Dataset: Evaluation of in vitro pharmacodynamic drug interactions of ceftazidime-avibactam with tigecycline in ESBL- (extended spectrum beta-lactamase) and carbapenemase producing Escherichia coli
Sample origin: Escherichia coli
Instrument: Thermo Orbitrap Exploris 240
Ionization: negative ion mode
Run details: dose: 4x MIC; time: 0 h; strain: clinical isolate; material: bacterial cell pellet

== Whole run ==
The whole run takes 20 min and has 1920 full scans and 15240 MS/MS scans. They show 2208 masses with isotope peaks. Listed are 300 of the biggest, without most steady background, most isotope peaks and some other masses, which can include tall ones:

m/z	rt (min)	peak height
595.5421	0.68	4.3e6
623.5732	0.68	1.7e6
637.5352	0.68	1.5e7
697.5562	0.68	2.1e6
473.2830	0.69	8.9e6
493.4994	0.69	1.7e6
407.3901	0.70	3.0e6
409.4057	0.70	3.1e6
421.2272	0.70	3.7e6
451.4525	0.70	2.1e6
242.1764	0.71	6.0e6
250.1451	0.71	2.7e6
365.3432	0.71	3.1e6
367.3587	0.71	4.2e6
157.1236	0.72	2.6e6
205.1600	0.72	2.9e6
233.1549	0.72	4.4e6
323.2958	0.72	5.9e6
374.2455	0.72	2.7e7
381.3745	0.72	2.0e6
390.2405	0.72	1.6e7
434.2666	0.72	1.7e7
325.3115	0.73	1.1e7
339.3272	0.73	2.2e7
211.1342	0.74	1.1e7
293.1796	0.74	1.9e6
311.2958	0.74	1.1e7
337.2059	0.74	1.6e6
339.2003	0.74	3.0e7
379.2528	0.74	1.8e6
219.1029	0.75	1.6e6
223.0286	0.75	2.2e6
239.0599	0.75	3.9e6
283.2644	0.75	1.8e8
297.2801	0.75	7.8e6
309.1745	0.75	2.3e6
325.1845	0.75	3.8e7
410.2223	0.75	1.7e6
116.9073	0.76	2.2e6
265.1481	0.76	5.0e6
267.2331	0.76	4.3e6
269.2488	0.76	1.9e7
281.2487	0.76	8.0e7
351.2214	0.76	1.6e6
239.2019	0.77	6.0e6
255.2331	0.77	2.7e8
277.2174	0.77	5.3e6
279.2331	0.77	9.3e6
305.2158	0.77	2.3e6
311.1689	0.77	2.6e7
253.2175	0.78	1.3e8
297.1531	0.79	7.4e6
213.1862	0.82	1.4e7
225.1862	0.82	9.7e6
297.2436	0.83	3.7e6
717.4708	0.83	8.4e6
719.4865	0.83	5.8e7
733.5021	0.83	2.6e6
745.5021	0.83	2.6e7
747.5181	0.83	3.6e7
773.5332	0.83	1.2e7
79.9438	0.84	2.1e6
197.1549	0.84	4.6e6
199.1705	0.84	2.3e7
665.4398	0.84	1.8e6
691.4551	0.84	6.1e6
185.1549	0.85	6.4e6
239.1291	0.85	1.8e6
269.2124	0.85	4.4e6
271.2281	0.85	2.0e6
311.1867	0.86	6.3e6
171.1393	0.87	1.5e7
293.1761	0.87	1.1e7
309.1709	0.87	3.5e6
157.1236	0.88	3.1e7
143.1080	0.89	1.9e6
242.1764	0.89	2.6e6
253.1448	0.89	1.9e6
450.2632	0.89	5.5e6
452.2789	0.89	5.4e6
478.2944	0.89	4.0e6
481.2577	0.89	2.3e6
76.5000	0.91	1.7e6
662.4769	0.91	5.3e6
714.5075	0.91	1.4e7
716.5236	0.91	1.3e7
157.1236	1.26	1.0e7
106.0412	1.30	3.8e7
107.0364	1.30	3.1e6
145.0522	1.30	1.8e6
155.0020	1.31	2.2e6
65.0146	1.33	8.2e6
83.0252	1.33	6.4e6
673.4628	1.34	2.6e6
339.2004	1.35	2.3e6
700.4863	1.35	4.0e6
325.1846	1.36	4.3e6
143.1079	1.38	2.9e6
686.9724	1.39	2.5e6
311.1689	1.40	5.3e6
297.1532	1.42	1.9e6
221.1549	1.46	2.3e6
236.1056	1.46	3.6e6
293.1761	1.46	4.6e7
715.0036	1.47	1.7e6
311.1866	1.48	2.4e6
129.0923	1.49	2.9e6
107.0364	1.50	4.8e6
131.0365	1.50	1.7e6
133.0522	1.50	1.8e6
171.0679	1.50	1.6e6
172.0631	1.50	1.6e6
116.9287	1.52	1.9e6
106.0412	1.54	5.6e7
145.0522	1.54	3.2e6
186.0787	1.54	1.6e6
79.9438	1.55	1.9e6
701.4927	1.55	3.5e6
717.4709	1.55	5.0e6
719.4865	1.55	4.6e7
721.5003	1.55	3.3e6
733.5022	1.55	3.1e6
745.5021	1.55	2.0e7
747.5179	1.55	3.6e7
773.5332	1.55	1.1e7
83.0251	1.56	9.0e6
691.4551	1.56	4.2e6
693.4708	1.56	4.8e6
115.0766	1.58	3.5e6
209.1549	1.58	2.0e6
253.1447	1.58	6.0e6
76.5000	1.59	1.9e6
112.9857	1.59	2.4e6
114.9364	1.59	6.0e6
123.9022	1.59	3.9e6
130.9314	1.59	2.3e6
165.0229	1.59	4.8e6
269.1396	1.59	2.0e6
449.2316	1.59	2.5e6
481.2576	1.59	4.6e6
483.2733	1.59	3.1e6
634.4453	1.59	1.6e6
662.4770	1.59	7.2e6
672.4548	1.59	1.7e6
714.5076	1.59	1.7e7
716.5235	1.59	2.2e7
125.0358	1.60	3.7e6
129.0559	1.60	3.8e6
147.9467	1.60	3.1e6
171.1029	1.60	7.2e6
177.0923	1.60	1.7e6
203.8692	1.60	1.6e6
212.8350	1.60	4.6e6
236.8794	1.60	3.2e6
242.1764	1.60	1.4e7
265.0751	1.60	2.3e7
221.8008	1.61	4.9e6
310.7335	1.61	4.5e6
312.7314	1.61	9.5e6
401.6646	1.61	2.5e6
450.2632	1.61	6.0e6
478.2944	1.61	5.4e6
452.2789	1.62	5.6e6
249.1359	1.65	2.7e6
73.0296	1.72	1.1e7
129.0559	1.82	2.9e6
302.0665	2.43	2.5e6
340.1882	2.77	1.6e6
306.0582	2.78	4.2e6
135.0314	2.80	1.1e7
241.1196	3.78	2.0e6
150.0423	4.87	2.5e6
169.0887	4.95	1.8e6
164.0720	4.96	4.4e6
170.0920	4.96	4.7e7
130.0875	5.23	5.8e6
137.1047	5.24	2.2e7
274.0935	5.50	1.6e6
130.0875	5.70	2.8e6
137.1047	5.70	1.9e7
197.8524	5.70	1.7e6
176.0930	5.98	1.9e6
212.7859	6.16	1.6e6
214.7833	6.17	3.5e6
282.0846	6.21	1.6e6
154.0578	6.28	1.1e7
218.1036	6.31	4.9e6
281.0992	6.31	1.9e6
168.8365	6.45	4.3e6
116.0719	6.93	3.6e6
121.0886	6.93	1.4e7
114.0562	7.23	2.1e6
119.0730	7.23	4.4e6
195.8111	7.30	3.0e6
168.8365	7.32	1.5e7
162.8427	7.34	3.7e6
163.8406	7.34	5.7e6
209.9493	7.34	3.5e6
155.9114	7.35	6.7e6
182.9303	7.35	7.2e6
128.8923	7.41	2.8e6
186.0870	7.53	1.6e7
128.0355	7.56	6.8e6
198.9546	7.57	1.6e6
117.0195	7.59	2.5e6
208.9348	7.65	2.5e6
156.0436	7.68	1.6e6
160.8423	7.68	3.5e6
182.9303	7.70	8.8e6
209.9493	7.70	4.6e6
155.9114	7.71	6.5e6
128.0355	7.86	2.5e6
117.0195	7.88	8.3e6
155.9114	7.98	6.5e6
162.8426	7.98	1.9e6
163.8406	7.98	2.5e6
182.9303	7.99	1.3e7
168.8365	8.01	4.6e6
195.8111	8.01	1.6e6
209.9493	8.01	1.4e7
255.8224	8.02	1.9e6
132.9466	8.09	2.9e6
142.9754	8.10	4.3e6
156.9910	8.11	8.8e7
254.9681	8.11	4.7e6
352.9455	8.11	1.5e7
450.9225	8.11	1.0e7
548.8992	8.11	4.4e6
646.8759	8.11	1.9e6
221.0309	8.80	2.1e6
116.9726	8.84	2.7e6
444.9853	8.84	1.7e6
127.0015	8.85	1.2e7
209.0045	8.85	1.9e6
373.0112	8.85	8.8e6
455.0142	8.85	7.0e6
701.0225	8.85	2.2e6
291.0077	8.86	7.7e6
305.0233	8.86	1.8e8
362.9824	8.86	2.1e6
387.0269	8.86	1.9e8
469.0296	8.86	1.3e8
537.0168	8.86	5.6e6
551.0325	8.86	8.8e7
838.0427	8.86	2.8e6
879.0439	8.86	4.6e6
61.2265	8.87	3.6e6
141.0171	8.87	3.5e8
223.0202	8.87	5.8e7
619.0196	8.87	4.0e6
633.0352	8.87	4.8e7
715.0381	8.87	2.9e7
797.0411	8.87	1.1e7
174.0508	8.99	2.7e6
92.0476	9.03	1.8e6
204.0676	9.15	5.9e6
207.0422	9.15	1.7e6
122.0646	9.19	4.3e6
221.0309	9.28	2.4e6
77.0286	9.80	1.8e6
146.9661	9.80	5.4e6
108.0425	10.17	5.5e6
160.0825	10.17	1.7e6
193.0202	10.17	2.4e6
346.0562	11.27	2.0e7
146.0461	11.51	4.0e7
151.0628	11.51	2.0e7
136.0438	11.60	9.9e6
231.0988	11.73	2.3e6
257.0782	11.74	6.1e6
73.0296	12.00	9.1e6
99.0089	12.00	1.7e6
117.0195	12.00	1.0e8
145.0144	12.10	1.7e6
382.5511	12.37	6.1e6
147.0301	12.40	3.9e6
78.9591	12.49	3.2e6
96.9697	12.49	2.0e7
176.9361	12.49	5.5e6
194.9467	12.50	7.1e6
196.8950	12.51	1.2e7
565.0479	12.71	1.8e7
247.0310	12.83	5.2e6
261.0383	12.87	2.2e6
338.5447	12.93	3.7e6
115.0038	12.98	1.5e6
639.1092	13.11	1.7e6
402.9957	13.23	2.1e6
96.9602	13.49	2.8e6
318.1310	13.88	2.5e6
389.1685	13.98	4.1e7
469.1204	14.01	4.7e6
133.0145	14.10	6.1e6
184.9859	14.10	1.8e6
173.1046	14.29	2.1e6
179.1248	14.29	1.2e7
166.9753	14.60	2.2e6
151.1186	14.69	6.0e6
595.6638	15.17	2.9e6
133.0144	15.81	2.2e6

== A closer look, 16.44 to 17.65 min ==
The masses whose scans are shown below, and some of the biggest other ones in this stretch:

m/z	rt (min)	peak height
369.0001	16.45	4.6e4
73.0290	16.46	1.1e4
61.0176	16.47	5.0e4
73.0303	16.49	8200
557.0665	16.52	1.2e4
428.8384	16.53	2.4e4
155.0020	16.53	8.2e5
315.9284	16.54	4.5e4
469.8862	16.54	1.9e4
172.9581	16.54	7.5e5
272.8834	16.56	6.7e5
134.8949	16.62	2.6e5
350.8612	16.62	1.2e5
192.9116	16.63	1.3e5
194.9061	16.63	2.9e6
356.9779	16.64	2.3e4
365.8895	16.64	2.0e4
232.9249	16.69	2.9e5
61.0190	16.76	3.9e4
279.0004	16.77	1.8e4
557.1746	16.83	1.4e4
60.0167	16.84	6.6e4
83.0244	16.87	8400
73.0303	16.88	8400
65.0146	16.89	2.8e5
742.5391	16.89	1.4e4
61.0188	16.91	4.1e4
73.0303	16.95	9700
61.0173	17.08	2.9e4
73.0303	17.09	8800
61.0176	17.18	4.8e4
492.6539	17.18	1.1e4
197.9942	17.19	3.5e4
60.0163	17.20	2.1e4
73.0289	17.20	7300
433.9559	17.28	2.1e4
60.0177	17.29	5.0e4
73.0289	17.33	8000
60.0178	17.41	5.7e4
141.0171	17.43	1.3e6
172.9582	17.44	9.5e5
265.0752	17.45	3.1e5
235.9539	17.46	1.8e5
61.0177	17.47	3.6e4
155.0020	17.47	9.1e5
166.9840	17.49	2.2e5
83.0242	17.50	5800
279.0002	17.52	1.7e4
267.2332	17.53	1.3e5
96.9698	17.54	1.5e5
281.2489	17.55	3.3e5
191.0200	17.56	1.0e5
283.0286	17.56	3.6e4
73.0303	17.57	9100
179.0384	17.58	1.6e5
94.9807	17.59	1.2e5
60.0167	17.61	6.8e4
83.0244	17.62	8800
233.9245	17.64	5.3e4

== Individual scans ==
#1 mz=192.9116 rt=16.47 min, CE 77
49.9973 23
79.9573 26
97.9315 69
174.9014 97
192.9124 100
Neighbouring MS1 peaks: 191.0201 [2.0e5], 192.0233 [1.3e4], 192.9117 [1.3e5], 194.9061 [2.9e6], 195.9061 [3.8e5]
Reads as inorganic or metal-containing ion. (p = 0.80)

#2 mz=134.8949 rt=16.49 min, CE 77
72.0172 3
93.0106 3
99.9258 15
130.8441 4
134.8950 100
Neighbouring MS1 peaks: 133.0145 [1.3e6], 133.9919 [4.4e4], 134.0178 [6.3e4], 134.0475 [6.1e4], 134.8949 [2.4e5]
Reads as inorganic or metal-containing ion. (p = 0.65)

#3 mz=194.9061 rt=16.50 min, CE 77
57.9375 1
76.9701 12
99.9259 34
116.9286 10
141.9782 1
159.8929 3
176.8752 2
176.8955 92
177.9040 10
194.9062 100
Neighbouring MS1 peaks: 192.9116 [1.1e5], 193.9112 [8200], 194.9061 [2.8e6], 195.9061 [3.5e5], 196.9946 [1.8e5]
Reads as inorganic or metal-containing ion. (p = 0.80)

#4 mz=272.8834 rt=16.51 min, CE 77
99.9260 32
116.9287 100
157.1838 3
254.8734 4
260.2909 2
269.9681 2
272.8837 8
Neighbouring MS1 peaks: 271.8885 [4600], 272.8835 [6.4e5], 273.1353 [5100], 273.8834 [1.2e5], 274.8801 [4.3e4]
Reads as inorganic or metal-containing ion. A better scan would help confirm this. (p = 0.78)

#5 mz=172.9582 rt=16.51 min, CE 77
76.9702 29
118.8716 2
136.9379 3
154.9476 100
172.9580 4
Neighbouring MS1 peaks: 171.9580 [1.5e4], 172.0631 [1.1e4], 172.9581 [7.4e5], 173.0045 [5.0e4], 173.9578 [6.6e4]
Ion formula probably C2H5O5S2-. This ion alone may not settle the call. (p = 0.80).
Peak assignments:
  76.9702 CHO2S-
  154.9476 C2H3O4S2-
  172.9580 precursor

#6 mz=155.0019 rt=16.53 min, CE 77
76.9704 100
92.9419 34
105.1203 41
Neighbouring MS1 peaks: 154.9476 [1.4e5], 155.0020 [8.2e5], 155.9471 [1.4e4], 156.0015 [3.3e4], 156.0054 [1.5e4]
Composition C3H7O5S-; not identified further. A better scan would help confirm this. (p = 0.92).
Peak assignments:
  76.9704 CHO2S-
Ranked candidates for C3H8O5S [M-H]-:
  methyl 2,2-dihydroxyethanesulfonate, COS(=O)(=O)CC(O)O 12%
  other 88%

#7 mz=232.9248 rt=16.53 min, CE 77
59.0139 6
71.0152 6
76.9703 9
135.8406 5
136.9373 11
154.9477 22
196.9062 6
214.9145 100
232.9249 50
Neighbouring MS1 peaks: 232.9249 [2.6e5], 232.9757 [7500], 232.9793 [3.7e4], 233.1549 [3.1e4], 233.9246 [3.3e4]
Reads as inorganic or metal-containing ion. (p = 0.80)

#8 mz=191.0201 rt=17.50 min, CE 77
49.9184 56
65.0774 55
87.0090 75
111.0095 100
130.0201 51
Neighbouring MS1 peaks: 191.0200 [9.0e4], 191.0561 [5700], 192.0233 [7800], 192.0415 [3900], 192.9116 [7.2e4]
Likely Citric acid, O=C(O)CC(O)(CC(=O)O)C(=O)O or a close isomer (C6H8O7, [M-H]-). (p = 0.87).
Peak assignments:
  87.0090 C3H3O3-
  111.0095 C5H3O3-
Ranked candidates for C6H8O7 [M-H]-:
  Citric acid, O=C(O)CC(O)(CC(=O)O)C(=O)O 48%
  2-(dioxiran-3-ylmethyl)-2-hydroxybutanedioic acid, O=C(O)CC(O)(CC1OO1)C(=O)O 5%
  4,5-dehydro-glucuronic acid, O=C(O)C1=C(O)C(O)C(O)C(O)O1 4%
  other 43%

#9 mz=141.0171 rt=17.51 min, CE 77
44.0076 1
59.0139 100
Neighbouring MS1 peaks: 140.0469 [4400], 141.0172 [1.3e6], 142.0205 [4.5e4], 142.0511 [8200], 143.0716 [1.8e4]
Ion formula probably C4H6NaO4-. This ion alone may not settle the call. (p = 0.77).
Peak assignments:
  59.0139 C2H3O2-

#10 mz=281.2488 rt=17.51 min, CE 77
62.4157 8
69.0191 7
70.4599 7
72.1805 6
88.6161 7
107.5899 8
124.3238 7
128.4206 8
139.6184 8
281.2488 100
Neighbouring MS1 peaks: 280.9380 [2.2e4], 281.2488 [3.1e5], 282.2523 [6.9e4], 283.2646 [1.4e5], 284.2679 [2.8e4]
Composition C18H33O2-; not identified further. A better scan would help confirm this.

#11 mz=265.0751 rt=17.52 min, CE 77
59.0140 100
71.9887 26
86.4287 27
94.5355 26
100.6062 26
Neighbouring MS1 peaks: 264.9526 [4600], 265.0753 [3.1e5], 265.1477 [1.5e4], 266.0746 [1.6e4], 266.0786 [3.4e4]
Composition C10H17O6S-; not identified further. A better scan would help confirm this. Much of the strong signal is not assigned to this ion.

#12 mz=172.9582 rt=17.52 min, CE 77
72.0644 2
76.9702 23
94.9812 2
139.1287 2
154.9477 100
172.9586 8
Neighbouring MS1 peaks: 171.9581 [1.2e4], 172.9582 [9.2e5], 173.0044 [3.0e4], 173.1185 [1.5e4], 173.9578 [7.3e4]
Reads as inorganic or metal-containing ion. (p = 0.80)

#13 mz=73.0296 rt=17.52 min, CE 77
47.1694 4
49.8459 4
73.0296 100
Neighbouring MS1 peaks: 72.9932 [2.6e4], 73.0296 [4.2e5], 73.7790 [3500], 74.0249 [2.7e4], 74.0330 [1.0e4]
Ion formula probably C3H5O2-. A better scan would help confirm this.

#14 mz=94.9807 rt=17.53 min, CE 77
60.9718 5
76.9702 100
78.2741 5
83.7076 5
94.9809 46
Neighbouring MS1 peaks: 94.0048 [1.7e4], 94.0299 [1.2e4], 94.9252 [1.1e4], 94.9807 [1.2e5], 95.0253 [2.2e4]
Ion CH3O3S-, likely [M-H]- of CH4O3S; structure open. A better scan would help confirm this. (p = 0.78).
Peak assignments:
  76.9702 CHO2S-
  94.9809 precursor
Ranked candidates for CH4O3S [M-H]-:
  Methanesulfonic acid, CS(=O)(=O)O 29%
  C=S(=O)(O)O 5%
  hydroxymethanesulfinic acid, O=S(O)CO 3%
  other 63%

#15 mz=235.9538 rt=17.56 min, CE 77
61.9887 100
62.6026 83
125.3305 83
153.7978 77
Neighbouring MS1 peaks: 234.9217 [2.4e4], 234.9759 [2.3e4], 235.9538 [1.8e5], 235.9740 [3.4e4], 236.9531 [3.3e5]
Reads as inorganic or metal-containing ion. A better scan would help confirm this. (p = 0.78)

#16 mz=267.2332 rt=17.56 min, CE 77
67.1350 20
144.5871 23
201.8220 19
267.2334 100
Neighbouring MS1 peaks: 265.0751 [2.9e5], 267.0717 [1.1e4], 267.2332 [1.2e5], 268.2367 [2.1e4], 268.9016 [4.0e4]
Ion formula probably C17H31O2-. A better scan would help confirm this.

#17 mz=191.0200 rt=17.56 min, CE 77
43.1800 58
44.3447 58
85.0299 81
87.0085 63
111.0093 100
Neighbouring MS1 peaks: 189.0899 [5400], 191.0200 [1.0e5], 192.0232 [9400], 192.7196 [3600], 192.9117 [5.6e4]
Likely Citric acid, O=C(O)CC(O)(CC(=O)O)C(=O)O or a close isomer (C6H8O7, [M-H]-). (p = 0.72).
Peak assignments:
  85.0299 C4H5O2-
  87.0085 C3H3O3-
  111.0093 C5H3O3-
Ranked candidates for C6H8O7 [M-H]-:
  Citric acid, O=C(O)CC(O)(CC(=O)O)C(=O)O 45%
  other 55%

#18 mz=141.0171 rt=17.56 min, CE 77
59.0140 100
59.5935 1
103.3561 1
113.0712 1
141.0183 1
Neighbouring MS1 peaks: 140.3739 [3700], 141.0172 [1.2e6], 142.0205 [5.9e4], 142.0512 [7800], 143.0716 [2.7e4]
Ion formula probably C4H6NaO4-. This ion alone may not settle the call. (p = 0.87).
Peak assignments:
  59.0140 C2H3O2-
  141.0183 precursor

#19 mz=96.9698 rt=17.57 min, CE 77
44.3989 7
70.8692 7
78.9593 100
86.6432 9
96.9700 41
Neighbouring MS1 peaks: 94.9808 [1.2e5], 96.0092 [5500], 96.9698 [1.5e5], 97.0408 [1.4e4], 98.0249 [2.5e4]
Ion formula probably CH2ClO3-. A better scan would help confirm this. (p = 0.89).
Peak assignments:
  78.9593 CClO2-
  96.9700 precursor
Ranked candidates for CH3ClO3 [M-H]-:
  chloromethanetriol, OC(O)(O)Cl 22%
  other 78%

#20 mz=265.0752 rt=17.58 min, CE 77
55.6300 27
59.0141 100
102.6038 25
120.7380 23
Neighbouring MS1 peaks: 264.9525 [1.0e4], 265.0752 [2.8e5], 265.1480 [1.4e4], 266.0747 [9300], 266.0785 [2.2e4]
Composition C10H17O6S-; not identified further. A better scan would help confirm this. (p = 0.92).
Peak assignments:
  59.0141 C2H3O2-

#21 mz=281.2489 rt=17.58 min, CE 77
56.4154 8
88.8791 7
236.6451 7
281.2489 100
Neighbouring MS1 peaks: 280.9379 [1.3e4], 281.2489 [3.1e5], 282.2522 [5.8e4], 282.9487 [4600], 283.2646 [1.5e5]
Composition C18H33O2-; not identified further. A better scan would help confirm this.

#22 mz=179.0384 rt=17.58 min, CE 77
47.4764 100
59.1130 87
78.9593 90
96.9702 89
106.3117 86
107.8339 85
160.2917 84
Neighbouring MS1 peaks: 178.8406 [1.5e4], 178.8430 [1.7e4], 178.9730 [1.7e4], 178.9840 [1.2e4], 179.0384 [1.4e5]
Reads as inorganic or metal-containing ion. A better scan would help confirm this. (p = 0.78)

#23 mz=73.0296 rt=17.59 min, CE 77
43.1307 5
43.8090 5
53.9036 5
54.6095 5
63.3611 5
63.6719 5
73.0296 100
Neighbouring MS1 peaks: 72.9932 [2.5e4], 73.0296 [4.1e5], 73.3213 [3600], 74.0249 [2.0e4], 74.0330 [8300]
Composition C3H5O2-; not identified further. A better scan would help confirm this.

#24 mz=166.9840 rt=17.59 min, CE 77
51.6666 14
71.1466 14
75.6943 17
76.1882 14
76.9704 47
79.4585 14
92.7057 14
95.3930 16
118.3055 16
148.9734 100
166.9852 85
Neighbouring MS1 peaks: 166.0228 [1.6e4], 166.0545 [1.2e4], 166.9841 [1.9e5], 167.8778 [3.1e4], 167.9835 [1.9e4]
Reads as inorganic or metal-containing ion. (p = 0.80)

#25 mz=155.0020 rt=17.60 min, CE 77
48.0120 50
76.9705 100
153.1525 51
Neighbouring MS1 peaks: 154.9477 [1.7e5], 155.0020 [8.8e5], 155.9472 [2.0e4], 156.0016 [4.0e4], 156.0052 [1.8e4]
Ion formula probably C3H7O5S-.

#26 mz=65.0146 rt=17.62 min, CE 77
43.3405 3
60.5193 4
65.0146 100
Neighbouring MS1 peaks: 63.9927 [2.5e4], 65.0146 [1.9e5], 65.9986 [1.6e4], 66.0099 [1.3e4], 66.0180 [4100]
Ion formula probably C3HN2-. A better scan would help confirm this.

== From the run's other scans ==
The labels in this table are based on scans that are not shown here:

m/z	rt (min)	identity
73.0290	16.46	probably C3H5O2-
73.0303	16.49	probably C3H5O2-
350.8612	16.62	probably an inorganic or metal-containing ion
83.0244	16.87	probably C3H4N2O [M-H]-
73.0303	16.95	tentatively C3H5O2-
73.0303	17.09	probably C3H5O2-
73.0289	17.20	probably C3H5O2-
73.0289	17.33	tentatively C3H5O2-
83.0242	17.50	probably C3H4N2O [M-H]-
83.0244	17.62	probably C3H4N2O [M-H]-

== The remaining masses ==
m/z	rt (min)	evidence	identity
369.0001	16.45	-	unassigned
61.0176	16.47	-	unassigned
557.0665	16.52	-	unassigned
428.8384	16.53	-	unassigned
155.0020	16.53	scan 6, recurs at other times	probably C3H7O5S- (perhaps background, or a peak's tail)
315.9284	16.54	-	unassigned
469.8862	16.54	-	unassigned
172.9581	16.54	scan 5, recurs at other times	tentatively C2H5O5S2- (perhaps background, or a peak's tail)
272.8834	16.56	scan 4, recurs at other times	probably an inorganic or metal-containing ion (perhaps background, or a peak's tail)
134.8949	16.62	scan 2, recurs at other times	probably an inorganic or metal-containing ion (perhaps background, or a peak's tail)
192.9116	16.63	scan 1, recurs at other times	probably an inorganic or metal-containing ion (perhaps background, or a peak's tail)
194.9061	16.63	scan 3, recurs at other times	probably an inorganic or metal-containing ion (perhaps background, or a peak's tail)
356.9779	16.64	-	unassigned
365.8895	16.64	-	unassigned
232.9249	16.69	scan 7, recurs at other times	probably an inorganic or metal-containing ion (perhaps background, or a peak's tail)
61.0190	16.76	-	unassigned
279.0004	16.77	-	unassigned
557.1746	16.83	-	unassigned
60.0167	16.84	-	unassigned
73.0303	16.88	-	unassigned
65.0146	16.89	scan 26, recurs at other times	tentatively C3HN2- (perhaps background, or a peak's tail)
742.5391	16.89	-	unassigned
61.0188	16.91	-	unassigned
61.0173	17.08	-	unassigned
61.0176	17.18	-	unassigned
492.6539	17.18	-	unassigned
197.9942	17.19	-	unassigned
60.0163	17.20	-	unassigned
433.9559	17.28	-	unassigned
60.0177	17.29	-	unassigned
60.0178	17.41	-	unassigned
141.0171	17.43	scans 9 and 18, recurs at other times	tentatively C4H6NaO4- (perhaps background, or a peak's tail)
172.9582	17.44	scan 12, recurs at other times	probably an inorganic or metal-containing ion (perhaps background, or a peak's tail)
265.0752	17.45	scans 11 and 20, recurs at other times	probably C10H17O6S- (the spectrum may be mixed) (perhaps background, or a peak's tail)
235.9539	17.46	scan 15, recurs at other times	probably an inorganic or metal-containing ion (perhaps background, or a peak's tail)
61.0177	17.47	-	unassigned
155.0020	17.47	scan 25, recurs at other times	tentatively C3H7O5S- (perhaps background, or a peak's tail)
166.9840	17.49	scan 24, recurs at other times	probably an inorganic or metal-containing ion (perhaps background, or a peak's tail)
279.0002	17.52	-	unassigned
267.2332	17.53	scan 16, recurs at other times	tentatively C17H31O2- (perhaps background, or a peak's tail)
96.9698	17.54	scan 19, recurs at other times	tentatively CH2ClO3- (perhaps background, or a peak's tail)
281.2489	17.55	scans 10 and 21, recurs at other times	probably C18H33O2- (perhaps background, or a peak's tail)
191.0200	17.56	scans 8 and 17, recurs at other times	likely Citric acid or an isomer, C6H8O7 [M-H]- (perhaps background, or a peak's tail)
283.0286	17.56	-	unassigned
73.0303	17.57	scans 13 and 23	tentatively C3H5O2-
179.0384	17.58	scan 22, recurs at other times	probably an inorganic or metal-containing ion (perhaps background, or a peak's tail)
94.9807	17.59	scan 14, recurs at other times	probably CH4O3S [M-H]- (perhaps background, or a peak's tail)
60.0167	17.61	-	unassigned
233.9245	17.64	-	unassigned